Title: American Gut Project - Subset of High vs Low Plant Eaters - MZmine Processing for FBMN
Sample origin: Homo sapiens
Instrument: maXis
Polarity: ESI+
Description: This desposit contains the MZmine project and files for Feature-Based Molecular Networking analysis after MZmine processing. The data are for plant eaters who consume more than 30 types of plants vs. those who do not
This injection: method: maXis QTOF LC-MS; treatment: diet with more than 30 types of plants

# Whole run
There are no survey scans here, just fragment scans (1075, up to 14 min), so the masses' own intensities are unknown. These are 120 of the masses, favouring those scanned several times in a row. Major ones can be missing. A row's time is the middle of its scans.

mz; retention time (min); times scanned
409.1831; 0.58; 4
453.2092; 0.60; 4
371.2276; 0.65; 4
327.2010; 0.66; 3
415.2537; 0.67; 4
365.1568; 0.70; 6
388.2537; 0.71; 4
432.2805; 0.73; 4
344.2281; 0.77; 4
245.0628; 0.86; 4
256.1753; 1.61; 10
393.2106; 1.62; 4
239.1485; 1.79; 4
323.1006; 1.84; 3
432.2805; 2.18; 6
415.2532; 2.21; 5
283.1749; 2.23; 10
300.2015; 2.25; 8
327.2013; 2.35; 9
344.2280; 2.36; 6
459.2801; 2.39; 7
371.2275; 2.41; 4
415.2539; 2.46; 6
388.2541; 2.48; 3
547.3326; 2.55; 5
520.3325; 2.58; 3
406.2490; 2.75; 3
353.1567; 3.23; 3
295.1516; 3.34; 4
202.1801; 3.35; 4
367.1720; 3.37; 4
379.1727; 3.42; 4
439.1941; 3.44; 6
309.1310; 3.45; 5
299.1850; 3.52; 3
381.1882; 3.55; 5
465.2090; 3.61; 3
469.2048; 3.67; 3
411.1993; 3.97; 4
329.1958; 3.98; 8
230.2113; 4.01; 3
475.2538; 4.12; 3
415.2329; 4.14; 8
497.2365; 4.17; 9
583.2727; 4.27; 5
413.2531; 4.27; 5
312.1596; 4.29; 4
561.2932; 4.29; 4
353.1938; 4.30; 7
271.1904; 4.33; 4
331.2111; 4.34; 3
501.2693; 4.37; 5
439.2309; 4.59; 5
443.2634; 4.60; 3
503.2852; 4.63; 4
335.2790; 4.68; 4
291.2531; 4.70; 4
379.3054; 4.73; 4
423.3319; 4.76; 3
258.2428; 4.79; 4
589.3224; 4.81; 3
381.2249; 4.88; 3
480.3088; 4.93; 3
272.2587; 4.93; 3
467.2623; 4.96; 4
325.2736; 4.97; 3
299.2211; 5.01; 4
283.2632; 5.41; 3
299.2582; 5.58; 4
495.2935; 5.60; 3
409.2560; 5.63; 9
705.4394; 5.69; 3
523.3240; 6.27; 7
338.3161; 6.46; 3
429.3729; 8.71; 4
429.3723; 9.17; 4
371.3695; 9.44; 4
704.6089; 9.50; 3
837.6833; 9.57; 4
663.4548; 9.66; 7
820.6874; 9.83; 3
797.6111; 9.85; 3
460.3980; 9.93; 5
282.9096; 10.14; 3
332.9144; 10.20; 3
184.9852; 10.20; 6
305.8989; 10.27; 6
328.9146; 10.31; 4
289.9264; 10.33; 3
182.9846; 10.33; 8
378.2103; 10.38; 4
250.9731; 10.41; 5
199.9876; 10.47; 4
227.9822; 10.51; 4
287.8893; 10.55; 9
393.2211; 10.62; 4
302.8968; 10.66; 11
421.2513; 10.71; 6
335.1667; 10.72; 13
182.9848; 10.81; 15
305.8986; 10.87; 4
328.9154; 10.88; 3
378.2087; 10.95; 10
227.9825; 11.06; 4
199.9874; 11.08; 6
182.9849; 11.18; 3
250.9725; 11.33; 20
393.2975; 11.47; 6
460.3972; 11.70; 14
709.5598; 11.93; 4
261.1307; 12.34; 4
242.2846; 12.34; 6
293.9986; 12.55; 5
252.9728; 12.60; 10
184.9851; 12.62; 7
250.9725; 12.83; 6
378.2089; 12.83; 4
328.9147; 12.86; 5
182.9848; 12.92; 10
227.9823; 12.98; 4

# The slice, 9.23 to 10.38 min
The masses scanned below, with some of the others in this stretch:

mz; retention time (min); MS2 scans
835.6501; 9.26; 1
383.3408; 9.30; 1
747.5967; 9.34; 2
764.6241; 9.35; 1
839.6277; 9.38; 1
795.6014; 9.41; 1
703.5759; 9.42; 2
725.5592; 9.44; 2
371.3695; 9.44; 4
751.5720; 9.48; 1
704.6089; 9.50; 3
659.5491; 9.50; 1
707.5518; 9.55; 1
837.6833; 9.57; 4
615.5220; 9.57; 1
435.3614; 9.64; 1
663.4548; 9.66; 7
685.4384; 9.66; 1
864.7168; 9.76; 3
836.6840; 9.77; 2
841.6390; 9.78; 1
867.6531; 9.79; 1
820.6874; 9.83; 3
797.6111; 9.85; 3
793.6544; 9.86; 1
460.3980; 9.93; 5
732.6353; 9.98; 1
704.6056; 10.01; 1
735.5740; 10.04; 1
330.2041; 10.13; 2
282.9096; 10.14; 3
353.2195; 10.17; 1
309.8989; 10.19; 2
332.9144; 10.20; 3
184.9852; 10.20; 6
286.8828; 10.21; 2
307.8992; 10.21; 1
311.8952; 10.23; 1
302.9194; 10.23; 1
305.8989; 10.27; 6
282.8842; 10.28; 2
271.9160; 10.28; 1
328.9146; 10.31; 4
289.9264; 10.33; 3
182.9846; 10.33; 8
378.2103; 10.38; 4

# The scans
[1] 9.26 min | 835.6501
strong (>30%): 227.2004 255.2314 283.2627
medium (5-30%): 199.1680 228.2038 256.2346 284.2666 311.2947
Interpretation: [M+H]+ of C46H90O12; a weak lead is CCCCCCCCCCCCCCCC(=O)OCCOCCOCCOCCOCCOCCOCCOCCOCCOC(=O)CCCCCCCCCCC or something close to it. Confidence 0.67.
Annotated peaks: 283.2627 C18H35O2+; 255.2314 C16H31O2+; 227.2004 C14H27O2+; 199.1680 C12H23O2+

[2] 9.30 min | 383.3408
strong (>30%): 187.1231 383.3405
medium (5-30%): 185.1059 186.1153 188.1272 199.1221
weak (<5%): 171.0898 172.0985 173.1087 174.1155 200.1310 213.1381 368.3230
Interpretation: Best ion formula, uncertain: C26H43N2+. A better scan would help confirm this.

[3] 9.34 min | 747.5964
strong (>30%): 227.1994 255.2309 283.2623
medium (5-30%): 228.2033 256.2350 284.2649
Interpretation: Likely CCCCCCCCCCCCCCCC(=O)OCCOCCOCCOCCOCCOCCOCCOC(=O)CCCCCCCCCCC or a close isomer (C42H82O10, [M+H]+). Confidence 0.72.
Annotated peaks: 283.2623 C18H35O2+; 255.2309 C16H31O2+; 227.1994 C14H27O2+

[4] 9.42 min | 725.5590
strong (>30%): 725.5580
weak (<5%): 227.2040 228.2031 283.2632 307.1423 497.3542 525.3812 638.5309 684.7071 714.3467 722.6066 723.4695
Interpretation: Best ion formula, uncertain: C41H78N2O6P+.

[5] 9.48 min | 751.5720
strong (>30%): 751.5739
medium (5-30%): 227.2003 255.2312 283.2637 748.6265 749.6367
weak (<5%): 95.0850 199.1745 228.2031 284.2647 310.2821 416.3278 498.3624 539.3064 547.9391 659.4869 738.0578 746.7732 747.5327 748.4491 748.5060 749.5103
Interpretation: By mass alone: 95.0850 C7H11+.

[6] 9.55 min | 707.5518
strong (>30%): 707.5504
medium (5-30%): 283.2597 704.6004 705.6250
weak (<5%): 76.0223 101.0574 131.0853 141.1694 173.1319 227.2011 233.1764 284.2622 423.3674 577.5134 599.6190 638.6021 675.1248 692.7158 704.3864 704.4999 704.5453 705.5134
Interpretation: By mass alone: 173.1319 C13H17+, 131.0853 C10H11+.

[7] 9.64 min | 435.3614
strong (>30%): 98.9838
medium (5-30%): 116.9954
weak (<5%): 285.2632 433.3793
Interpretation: [M+H]+ of C24H51O4P; a weak lead is Tris(2-ethylhexyl)phosphate, CCCCC(CC)COP(=O)(OCC(CC)CCCC)OCC(CC)CCCC or something close to it. Confidence 0.52.
Candidates for C24H51O4P [M+H]+, with the chance of each: Tris(2-ethylhexyl)phosphate, CCCCC(CC)COP(=O)(OCC(CC)CCCC)OCC(CC)CCCC 0.48; something else 0.52
Annotated peaks: 98.9838 H4O4P+

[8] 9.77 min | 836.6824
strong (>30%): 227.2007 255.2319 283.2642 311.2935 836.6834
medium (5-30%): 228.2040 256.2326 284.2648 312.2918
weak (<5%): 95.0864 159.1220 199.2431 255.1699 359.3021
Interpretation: [M+NH4]+ of C46H90O11; a weak lead is CCCCCCCCCCCCCCCCCC(=O)OCCOCCOCCOCCOCCOCCOCCOCCOC(=O)CCCCCCCCCCC or something close to it. Confidence 0.51.
Annotated peaks: 836.6834 C46H94NO11+ (precursor); 311.2935 C20H39O2+; 255.2319 C16H31O2+; 227.2007 C14H27O2+

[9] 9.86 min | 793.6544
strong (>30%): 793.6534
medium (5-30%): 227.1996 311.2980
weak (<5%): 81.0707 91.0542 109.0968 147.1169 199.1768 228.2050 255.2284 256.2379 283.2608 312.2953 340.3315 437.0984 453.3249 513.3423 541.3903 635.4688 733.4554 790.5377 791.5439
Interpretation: By mass alone: 147.1169 C11H15+, 91.0542 C7H7+.

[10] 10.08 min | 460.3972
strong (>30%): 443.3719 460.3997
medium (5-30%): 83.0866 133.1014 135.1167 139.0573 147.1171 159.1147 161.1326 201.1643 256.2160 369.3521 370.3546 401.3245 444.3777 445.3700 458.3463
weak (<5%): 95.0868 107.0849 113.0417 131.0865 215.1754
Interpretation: By mass alone: 161.1326 C12H17+, 135.1167 C10H15+, 133.1014 C10H13+. Ranked ion formulas (unconfirmed): C26H54NO5+, score 0.42.

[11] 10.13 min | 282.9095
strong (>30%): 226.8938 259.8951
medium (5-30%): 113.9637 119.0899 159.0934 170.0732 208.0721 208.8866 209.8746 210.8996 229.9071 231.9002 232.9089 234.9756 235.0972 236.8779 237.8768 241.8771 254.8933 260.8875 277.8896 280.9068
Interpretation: Reads as inorganic or metal-containing ion. Confidence 0.65.

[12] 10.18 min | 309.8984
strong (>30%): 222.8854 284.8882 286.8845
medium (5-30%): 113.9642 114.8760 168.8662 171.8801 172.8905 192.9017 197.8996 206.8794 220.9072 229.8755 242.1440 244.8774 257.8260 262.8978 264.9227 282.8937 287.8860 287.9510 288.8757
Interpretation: Reads as inorganic or metal-containing ion. Confidence 0.65.

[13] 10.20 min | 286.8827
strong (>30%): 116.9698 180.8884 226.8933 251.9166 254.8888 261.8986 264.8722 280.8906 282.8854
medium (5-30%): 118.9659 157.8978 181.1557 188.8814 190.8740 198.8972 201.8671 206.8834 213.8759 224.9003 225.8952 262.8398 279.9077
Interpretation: Reads as inorganic or metal-containing ion. Confidence 0.65.

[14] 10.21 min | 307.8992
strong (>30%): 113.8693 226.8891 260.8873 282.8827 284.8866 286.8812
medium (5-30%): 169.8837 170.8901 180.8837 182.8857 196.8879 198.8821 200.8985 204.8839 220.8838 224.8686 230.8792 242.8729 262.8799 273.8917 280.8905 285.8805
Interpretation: Reads as inorganic or metal-containing ion. Confidence 0.65.

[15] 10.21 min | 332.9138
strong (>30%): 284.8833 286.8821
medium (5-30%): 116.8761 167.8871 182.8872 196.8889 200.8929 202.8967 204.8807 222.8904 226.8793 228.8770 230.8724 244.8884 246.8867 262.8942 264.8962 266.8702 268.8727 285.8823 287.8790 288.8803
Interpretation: Reads as inorganic or metal-containing ion. Confidence 0.80.

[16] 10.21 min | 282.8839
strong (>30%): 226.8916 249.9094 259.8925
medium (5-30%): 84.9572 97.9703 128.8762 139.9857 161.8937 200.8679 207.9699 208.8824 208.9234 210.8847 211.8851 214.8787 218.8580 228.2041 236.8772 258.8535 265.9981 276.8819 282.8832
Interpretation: Reads as inorganic or metal-containing ion. Confidence 0.65.

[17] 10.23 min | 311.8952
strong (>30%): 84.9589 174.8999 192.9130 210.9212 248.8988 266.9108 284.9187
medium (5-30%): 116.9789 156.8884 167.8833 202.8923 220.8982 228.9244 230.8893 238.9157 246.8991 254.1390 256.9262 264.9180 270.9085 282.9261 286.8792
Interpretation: Reads as inorganic or metal-containing ion. Confidence 0.80.

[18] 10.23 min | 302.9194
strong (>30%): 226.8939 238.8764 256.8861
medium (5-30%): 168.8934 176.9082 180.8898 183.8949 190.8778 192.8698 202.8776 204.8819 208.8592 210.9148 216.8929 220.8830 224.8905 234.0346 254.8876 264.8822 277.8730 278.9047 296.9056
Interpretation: Reads as inorganic or metal-containing ion. Confidence 0.65.

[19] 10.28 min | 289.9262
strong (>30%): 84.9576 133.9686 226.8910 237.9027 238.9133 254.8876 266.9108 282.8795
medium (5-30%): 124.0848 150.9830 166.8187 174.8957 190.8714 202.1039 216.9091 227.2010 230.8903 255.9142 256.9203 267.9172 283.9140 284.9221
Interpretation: Reads as inorganic or metal-containing ion. Confidence 0.65.

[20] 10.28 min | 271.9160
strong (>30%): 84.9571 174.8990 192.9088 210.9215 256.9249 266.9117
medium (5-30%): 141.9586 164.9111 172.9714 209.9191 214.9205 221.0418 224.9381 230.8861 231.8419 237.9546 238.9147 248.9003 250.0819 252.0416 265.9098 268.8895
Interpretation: Reads as inorganic or metal-containing ion. Confidence 0.65.

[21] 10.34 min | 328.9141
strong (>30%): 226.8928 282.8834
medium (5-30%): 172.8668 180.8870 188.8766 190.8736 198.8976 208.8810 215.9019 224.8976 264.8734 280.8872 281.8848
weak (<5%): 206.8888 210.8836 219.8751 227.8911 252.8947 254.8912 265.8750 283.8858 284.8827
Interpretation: Reads as inorganic or metal-containing ion. Confidence 0.80.

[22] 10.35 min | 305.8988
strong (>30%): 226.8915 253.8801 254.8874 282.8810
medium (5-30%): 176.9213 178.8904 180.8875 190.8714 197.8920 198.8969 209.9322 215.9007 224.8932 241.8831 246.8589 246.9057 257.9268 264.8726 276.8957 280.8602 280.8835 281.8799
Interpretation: Reads as inorganic or metal-containing ion. Confidence 0.80.

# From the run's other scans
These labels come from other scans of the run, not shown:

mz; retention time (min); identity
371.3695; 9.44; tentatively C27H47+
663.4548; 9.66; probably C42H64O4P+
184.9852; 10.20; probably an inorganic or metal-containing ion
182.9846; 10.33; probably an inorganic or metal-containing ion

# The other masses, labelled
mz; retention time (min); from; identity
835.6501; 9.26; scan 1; tentatively CCCCCCCCCCCCCCCC(=O)OCCOCCOCCOCCOCCOCCOCCOCCOCCOC(=O)CCCCCCCCCCC or an isomer, C46H90O12 [M+H]+, usually a lab contaminant
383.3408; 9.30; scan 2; tentatively C26H43N2+
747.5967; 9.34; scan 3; likely CCCCCCCCCCCCCCCC(=O)OCCOCCOCCOCCOCCOCCOCCOC(=O)CCCCCCCCCCC or an isomer, C42H82O10 [M+H]+, usually a lab contaminant
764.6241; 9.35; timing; probably [M+NH4]+ of the molecule that gives 747.5967 (C42H82O10), usually a lab contaminant
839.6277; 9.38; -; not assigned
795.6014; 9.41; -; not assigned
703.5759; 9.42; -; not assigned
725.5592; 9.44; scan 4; tentatively C41H78N2O6P+
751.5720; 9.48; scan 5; not assigned
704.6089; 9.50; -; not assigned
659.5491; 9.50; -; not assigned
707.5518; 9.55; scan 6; not assigned
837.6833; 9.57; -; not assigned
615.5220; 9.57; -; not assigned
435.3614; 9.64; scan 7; tentatively Tris(2-ethylhexyl)phosphate or an isomer, C24H51O4P [M+H]+, usually a lab contaminant
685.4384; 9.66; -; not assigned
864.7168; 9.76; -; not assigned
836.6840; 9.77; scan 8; tentatively CCCCCCCCCCCCCCCCCC(=O)OCCOCCOCCOCCOCCOCCOCCOCCOC(=O)CCCCCCCCCCC or an isomer, C46H90O11 [M+NH4]+, usually a lab contaminant
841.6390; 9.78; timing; probably [M+Na]+ of the molecule that gives 836.6840 (C46H90O11), usually a lab contaminant
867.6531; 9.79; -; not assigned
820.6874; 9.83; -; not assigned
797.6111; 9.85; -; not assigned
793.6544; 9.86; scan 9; not assigned
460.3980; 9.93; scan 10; not assigned
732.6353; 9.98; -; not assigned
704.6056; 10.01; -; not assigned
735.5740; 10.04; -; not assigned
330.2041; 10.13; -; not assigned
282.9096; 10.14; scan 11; probably an inorganic or metal-containing ion
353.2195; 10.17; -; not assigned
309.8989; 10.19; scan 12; probably an inorganic or metal-containing ion
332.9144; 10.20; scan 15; probably an inorganic or metal-containing ion
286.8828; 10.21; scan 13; probably an inorganic or metal-containing ion
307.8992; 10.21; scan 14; probably an inorganic or metal-containing ion
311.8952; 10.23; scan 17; probably an inorganic or metal-containing ion
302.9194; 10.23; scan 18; probably an inorganic or metal-containing ion
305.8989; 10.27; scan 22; probably an inorganic or metal-containing ion
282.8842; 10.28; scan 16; probably an inorganic or metal-containing ion
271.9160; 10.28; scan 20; probably an inorganic or metal-containing ion
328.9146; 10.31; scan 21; probably an inorganic or metal-containing ion
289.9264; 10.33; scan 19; probably an inorganic or metal-containing ion
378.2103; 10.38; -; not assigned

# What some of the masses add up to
- At 9.34 min, 2 masses probably come from one molecule, likely CCCCCCCCCCCCCCCC(=O)OCCOCCOCCOCCOCCOCCOCCOC(=O)CCCCCCCCCCC or an isomer (C42H82O10), usually a lab contaminant: 747.5967 [M+H]+ and 764.6241 [M+NH4]+.
- At 9.77 min, 2 masses probably come from one molecule, tentatively CCCCCCCCCCCCCCCCCC(=O)OCCOCCOCCOCCOCCOCCOCCOCCOC(=O)CCCCCCCCCCC or an isomer (C46H90O11), usually a lab contaminant: 836.6840 [M+NH4]+ and 841.6390 [M+Na]+.